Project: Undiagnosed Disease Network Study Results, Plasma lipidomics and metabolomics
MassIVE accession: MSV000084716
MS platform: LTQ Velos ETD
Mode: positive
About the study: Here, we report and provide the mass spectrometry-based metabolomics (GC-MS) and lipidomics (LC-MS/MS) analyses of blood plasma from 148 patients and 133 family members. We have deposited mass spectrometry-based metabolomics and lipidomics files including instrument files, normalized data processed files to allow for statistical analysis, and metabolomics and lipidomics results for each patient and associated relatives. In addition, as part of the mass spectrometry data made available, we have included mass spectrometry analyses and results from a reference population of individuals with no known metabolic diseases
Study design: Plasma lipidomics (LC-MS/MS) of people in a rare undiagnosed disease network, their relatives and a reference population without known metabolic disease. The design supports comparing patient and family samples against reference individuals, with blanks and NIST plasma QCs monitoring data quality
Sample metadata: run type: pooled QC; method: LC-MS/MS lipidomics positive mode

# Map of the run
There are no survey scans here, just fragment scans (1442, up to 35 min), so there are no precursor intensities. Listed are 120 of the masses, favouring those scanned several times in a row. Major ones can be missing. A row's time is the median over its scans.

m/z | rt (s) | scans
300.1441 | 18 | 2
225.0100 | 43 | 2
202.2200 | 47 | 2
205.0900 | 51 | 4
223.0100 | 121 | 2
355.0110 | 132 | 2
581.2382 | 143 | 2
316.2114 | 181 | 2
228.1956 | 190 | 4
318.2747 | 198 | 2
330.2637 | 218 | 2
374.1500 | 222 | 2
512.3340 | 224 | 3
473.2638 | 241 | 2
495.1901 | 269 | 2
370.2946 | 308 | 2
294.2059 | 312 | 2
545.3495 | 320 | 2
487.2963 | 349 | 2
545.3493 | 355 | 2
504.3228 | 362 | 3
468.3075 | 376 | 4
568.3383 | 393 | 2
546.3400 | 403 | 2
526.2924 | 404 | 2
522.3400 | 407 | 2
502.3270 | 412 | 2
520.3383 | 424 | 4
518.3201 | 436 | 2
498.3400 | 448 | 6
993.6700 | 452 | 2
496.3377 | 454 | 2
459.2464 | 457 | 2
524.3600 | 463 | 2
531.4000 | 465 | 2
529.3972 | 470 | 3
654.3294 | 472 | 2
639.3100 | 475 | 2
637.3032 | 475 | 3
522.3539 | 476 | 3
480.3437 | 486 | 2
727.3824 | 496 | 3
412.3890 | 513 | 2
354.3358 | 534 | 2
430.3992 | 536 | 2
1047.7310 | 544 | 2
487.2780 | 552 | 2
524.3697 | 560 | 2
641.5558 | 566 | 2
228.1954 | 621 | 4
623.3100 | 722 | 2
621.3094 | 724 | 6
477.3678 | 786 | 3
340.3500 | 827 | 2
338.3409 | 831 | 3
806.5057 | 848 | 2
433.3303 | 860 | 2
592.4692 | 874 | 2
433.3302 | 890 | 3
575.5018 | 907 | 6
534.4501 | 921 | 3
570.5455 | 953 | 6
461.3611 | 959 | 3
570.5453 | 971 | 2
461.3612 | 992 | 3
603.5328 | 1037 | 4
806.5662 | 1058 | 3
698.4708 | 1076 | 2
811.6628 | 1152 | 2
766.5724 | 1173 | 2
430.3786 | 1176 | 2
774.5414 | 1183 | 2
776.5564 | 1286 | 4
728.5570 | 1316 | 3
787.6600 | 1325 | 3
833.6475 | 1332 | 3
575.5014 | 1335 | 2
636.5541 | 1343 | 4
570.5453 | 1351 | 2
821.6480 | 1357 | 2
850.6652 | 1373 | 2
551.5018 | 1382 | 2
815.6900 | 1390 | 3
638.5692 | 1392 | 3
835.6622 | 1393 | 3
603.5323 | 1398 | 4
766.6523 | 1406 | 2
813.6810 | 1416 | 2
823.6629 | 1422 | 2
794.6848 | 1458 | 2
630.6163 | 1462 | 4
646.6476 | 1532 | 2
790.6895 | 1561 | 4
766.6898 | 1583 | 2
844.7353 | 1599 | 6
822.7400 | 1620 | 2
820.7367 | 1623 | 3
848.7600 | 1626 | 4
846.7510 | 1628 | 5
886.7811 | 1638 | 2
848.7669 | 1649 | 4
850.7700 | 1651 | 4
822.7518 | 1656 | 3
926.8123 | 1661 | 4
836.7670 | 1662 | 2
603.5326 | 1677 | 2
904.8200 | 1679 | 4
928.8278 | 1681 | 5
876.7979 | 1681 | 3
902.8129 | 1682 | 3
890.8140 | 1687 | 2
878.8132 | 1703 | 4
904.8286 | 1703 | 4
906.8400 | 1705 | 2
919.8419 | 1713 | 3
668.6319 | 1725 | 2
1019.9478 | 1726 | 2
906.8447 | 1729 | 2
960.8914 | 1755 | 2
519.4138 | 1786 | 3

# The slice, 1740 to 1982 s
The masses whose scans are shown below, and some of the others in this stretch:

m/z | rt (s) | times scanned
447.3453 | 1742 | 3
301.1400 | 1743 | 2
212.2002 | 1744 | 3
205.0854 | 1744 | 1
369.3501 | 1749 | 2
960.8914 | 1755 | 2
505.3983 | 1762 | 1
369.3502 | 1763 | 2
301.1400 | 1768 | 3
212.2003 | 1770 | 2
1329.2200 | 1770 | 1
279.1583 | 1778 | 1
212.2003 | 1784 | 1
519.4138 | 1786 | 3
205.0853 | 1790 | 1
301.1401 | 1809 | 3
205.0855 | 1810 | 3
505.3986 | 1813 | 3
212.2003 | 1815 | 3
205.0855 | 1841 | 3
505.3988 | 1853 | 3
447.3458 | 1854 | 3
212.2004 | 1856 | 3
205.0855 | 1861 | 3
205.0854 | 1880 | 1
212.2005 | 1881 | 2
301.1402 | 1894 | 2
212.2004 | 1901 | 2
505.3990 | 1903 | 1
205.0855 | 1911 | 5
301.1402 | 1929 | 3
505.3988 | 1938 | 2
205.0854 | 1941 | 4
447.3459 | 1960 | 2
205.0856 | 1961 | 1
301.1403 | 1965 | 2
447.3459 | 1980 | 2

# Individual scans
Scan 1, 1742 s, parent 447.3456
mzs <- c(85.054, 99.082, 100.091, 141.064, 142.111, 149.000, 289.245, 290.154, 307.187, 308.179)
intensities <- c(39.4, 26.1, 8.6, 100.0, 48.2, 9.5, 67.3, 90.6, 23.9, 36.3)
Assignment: Best ion formula, uncertain: C28H47O4+. This scan alone may not settle the call. Some main peaks are unassigned, so the spectrum may be mixed.

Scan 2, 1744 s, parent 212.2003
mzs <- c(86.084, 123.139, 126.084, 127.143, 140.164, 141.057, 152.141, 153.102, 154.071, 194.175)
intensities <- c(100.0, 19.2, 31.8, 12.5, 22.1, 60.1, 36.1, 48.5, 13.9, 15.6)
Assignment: Best ion formula, uncertain: C13H26NO+. Some main peaks are unassigned, so the spectrum may be mixed.

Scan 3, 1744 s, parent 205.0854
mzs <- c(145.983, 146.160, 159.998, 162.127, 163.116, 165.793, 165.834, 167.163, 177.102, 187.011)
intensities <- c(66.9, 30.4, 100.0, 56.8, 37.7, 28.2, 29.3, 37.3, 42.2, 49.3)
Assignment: Best ion formula, uncertain: C12H13O3+. This scan alone may not settle the call.

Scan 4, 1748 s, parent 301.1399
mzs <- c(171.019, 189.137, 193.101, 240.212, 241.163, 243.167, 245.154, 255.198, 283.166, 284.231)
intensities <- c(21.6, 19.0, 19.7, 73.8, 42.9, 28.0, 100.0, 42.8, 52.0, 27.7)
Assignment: Best ion formula, uncertain: C16H22NaO4+.

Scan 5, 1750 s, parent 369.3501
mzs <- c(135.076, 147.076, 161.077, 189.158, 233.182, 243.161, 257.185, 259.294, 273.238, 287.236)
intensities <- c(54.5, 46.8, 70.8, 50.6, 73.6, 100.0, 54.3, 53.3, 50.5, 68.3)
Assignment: The ion is C27H45+. This scan alone may not settle the call. Some main peaks are unassigned, so the spectrum may be mixed.

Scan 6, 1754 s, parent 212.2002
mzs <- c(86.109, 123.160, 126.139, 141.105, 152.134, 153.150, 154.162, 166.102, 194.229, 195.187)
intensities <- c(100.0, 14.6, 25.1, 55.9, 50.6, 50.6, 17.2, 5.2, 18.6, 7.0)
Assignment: Best ion formula, uncertain: C13H26NO+. (p = 0.77)

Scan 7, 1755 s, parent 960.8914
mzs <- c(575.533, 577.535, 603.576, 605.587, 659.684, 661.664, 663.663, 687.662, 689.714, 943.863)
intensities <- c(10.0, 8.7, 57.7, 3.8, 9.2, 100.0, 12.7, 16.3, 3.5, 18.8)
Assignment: Best ion formula, uncertain: C61H118NO6+. This scan alone may not settle the call.

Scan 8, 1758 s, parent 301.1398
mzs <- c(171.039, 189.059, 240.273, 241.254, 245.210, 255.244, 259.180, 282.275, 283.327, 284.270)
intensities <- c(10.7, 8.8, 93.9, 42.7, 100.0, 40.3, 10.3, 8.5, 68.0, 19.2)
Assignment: Best ion formula, uncertain: C16H22NaO4+. This scan alone may not settle the call.

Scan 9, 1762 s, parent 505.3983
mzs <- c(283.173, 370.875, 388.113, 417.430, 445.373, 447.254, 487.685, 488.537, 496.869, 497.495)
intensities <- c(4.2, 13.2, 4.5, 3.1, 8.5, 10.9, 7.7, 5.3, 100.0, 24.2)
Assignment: Best ion formula, uncertain: C30H53N2O4+. This scan alone may not settle the call. Some main peaks are unassigned, so the spectrum may be mixed.

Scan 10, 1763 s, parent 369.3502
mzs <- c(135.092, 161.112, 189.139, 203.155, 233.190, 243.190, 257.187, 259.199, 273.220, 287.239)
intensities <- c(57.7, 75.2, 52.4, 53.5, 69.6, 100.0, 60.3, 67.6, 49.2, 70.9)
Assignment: Best ion formula, uncertain: C27H45+. This scan alone may not settle the call. Some main peaks are unassigned, so the spectrum may be mixed.

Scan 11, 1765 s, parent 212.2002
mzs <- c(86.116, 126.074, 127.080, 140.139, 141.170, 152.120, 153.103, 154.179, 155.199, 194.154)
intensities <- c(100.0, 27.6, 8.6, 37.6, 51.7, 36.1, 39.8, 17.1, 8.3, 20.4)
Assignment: Best ion formula, uncertain: C13H26NO+. Some main peaks are unassigned, so the spectrum may be mixed.

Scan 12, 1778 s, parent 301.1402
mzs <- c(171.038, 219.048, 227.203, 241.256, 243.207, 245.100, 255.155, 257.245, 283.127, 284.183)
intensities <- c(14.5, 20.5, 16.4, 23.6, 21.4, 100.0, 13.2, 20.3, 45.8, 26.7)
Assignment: Best ion formula, uncertain: C16H22NaO4+. This scan alone may not settle the call.

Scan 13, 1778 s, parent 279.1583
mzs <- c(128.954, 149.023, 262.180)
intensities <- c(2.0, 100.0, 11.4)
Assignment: Ion C16H23O4+, likely [M+H]+ of C16H22O4; structure open. (p = 0.98). Likely class: Benzene and substituted derivatives.
Peaks: 149.023 C8H5O3+

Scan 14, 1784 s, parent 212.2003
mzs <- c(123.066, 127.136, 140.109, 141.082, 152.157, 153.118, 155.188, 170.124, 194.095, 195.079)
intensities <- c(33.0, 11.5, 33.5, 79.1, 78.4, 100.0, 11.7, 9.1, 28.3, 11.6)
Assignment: Best ion formula, uncertain: C13H26NO+. Some main peaks are unassigned, so the spectrum may be mixed.

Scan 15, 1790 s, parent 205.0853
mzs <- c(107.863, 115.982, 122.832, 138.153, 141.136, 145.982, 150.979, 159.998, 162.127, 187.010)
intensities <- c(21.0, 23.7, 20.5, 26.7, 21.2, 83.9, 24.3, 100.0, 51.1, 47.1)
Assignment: Best ion formula, uncertain: C12H13O3+. This scan alone may not settle the call.

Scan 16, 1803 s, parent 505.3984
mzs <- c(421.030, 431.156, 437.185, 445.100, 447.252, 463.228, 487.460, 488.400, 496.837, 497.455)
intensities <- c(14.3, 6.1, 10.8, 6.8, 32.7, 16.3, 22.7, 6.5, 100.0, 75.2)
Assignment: Best ion formula, uncertain: C30H53N2O4+. This scan alone may not settle the call. Some main peaks are unassigned, so the spectrum may be mixed.

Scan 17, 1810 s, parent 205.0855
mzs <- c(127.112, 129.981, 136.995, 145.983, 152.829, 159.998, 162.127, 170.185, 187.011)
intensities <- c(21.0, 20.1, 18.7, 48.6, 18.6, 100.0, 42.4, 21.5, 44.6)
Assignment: Best ion formula, uncertain: C12H13O3+. This scan alone may not settle the call.

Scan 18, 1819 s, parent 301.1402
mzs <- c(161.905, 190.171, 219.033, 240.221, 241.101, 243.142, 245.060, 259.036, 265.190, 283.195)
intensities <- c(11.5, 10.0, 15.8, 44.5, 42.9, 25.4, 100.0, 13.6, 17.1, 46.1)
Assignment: Best ion formula, uncertain: C16H22NaO4+. This scan alone may not settle the call.

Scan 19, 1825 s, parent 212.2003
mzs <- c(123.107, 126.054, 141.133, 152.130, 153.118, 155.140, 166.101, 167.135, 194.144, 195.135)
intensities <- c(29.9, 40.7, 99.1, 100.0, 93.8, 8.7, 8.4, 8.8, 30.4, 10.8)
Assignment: Best ion formula, uncertain: C13H26NO+. Some main peaks are unassigned, so the spectrum may be mixed.

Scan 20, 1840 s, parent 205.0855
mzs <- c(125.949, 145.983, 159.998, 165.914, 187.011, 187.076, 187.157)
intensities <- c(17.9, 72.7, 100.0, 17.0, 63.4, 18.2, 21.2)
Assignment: Best ion formula, uncertain: C12H13O3+. This scan alone may not settle the call.

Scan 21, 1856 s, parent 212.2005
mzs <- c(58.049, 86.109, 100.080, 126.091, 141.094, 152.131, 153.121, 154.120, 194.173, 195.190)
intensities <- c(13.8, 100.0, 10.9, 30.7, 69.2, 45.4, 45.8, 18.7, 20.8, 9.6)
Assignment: Best ion formula, uncertain: C13H26NO+. Some main peaks are unassigned, so the spectrum may be mixed.

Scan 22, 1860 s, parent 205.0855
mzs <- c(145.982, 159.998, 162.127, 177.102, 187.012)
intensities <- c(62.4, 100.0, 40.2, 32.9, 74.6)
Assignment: Best ion formula, uncertain: C12H13O3+. This scan alone may not settle the call.

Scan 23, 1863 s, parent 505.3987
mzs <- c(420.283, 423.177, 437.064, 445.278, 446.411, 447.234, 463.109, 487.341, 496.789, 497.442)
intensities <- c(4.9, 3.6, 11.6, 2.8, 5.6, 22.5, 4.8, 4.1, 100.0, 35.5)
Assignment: Best ion formula, uncertain: C30H53N2O4+. This scan alone may not settle the call. Some main peaks are unassigned, so the spectrum may be mixed.

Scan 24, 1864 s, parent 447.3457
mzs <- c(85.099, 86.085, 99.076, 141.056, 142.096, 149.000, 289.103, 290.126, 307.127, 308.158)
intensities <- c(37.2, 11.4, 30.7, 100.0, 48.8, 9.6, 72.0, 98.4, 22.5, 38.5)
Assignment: Best ion formula, uncertain: C28H47O4+. This scan alone may not settle the call. Some main peaks are unassigned, so the spectrum may be mixed.

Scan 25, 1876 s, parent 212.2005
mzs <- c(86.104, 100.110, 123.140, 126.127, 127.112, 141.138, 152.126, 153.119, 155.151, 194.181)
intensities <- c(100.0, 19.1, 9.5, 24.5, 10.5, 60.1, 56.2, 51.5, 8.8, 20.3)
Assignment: Best ion formula, uncertain: C13H26NO+. Some main peaks are unassigned, so the spectrum may be mixed.

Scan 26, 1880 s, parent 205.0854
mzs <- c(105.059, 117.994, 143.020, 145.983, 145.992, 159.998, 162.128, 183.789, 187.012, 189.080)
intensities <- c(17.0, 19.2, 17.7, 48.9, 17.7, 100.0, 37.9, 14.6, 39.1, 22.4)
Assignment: Best ion formula, uncertain: C12H13O3+. This scan alone may not settle the call.

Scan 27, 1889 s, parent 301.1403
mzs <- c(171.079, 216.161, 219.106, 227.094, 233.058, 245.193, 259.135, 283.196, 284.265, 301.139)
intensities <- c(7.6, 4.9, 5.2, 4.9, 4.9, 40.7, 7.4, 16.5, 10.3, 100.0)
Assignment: Best ion formula, uncertain: C16H22NaO4+. This scan alone may not settle the call.

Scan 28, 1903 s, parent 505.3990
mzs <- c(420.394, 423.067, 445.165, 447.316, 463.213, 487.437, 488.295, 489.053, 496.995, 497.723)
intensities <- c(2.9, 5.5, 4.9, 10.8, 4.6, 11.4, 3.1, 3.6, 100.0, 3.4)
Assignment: Best ion formula, uncertain: C30H53N2O4+. This scan alone may not settle the call. Some main peaks are unassigned, so the spectrum may be mixed.

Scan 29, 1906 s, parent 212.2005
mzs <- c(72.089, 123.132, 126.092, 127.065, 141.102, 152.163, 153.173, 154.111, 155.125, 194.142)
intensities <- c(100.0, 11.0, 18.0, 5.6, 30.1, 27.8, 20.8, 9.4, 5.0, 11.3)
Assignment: Best ion formula, uncertain: C13H26NO+. This scan alone may not settle the call. Some main peaks are unassigned, so the spectrum may be mixed.

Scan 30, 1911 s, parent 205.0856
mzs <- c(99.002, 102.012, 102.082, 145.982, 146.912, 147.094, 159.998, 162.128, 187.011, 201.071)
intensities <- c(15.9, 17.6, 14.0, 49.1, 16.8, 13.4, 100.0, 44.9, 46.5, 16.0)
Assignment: Best ion formula, uncertain: C12H13O3+. This scan alone may not settle the call.

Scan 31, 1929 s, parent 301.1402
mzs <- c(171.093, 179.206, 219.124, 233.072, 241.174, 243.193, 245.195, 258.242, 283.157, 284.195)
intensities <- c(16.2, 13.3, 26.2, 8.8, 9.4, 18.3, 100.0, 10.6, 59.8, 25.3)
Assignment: Best ion formula, uncertain: C16H22NaO4+. This scan alone may not settle the call.

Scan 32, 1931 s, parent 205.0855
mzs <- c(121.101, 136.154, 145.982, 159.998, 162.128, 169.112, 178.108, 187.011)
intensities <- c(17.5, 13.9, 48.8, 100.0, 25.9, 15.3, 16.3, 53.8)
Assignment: Best ion formula, uncertain: C12H13O3+. This scan alone may not settle the call.

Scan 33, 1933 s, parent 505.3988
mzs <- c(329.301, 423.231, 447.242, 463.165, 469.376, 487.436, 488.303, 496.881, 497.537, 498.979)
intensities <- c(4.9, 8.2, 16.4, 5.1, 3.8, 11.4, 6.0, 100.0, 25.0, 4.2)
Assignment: Best ion formula, uncertain: C30H53N2O4+. This scan alone may not settle the call. Some main peaks are unassigned, so the spectrum may be mixed.

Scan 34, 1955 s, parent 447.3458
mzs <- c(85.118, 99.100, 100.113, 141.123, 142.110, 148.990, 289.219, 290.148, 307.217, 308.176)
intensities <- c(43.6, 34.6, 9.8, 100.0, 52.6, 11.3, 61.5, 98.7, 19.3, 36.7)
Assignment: Best ion formula, uncertain: C28H47O4+. This scan alone may not settle the call. Some main peaks are unassigned, so the spectrum may be mixed.

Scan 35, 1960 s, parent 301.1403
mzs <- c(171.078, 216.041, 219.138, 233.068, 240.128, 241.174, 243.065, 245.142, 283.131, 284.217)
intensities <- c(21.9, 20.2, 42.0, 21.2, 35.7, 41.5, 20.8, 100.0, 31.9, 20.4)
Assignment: Best ion formula, uncertain: C16H22NaO4+. This scan alone may not settle the call.

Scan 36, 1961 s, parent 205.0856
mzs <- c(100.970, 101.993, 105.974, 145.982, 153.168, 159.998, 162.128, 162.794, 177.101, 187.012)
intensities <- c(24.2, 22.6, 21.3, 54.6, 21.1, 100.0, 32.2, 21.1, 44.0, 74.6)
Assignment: Best ion formula, uncertain: C12H13O3+. This scan alone may not settle the call.

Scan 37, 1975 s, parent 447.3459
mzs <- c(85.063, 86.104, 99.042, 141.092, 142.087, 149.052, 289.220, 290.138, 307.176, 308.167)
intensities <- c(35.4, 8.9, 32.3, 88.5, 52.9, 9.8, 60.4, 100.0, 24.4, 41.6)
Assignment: Best ion formula, uncertain: C28H47O4+. This scan alone may not settle the call. Some main peaks are unassigned, so the spectrum may be mixed.

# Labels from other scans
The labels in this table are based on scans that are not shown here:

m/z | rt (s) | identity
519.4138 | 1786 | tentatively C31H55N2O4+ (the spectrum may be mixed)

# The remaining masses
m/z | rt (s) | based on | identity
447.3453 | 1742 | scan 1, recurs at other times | tentatively C28H47O4+ (the spectrum may be mixed) (perhaps background, or a peak's tail)
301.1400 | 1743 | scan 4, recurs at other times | tentatively C16H22NaO4+ (perhaps background, or a peak's tail)
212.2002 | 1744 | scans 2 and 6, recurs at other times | tentatively C13H26NO+ (the spectrum may be mixed) (perhaps background, or a peak's tail)
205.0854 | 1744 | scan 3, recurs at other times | tentatively C12H13O3+ (perhaps background, or a peak's tail)
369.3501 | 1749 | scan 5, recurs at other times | probably C27H45+ (the spectrum may be mixed) (perhaps background, or a peak's tail)
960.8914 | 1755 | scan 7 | tentatively C61H118NO6+
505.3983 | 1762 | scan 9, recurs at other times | tentatively C30H53N2O4+ (the spectrum may be mixed) (perhaps background, or a peak's tail)
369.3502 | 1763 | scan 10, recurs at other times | tentatively C27H45+ (the spectrum may be mixed) (perhaps background, or a peak's tail)
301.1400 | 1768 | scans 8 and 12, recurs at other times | tentatively C16H22NaO4+ (perhaps background, or a peak's tail)
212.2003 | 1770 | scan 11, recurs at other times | tentatively C13H26NO+ (the spectrum may be mixed) (perhaps background, or a peak's tail)
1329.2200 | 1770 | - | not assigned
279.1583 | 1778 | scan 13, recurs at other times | probably C16H22O4 [M+H]+ (perhaps background, or a peak's tail)
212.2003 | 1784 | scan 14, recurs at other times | tentatively C13H26NO+ (the spectrum may be mixed) (perhaps background, or a peak's tail)
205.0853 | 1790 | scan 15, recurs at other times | tentatively C12H13O3+ (perhaps background, or a peak's tail)
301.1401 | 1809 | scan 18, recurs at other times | tentatively C16H22NaO4+ (perhaps background, or a peak's tail)
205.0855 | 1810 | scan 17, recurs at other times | tentatively C12H13O3+ (perhaps background, or a peak's tail)
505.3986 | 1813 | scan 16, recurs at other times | tentatively C30H53N2O4+ (the spectrum may be mixed) (perhaps background, or a peak's tail)
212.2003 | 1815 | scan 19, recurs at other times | tentatively C13H26NO+ (the spectrum may be mixed) (perhaps background, or a peak's tail)
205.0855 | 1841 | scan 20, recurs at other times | tentatively C12H13O3+ (perhaps background, or a peak's tail)
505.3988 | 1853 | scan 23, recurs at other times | tentatively C30H53N2O4+ (the spectrum may be mixed) (perhaps background, or a peak's tail)
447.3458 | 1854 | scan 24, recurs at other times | tentatively C28H47O4+ (the spectrum may be mixed) (perhaps background, or a peak's tail)
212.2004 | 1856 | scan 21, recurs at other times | tentatively C13H26NO+ (the spectrum may be mixed) (perhaps background, or a peak's tail)
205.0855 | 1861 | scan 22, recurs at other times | tentatively C12H13O3+ (perhaps background, or a peak's tail)
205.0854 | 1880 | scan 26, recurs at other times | tentatively C12H13O3+ (perhaps background, or a peak's tail)
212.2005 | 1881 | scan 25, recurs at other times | tentatively C13H26NO+ (the spectrum may be mixed) (perhaps background, or a peak's tail)
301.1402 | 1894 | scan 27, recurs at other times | tentatively C16H22NaO4+ (perhaps background, or a peak's tail)
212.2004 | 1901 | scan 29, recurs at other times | tentatively C13H26NO+ (the spectrum may be mixed) (perhaps background, or a peak's tail)
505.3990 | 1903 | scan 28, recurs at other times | tentatively C30H53N2O4+ (the spectrum may be mixed) (perhaps background, or a peak's tail)
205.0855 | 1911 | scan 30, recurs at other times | tentatively C12H13O3+ (perhaps background, or a peak's tail)
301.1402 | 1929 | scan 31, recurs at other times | tentatively C16H22NaO4+ (perhaps background, or a peak's tail)
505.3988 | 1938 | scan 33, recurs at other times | tentatively C30H53N2O4+ (the spectrum may be mixed) (perhaps background, or a peak's tail)
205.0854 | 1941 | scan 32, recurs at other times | tentatively C12H13O3+ (perhaps background, or a peak's tail)
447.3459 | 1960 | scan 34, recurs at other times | tentatively C28H47O4+ (the spectrum may be mixed) (perhaps background, or a peak's tail)
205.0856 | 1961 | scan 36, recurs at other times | tentatively C12H13O3+ (perhaps background, or a peak's tail)
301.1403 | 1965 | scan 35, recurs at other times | tentatively C16H22NaO4+ (perhaps background, or a peak's tail)
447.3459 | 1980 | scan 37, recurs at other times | tentatively C28H47O4+ (the spectrum may be mixed) (perhaps background, or a peak's tail)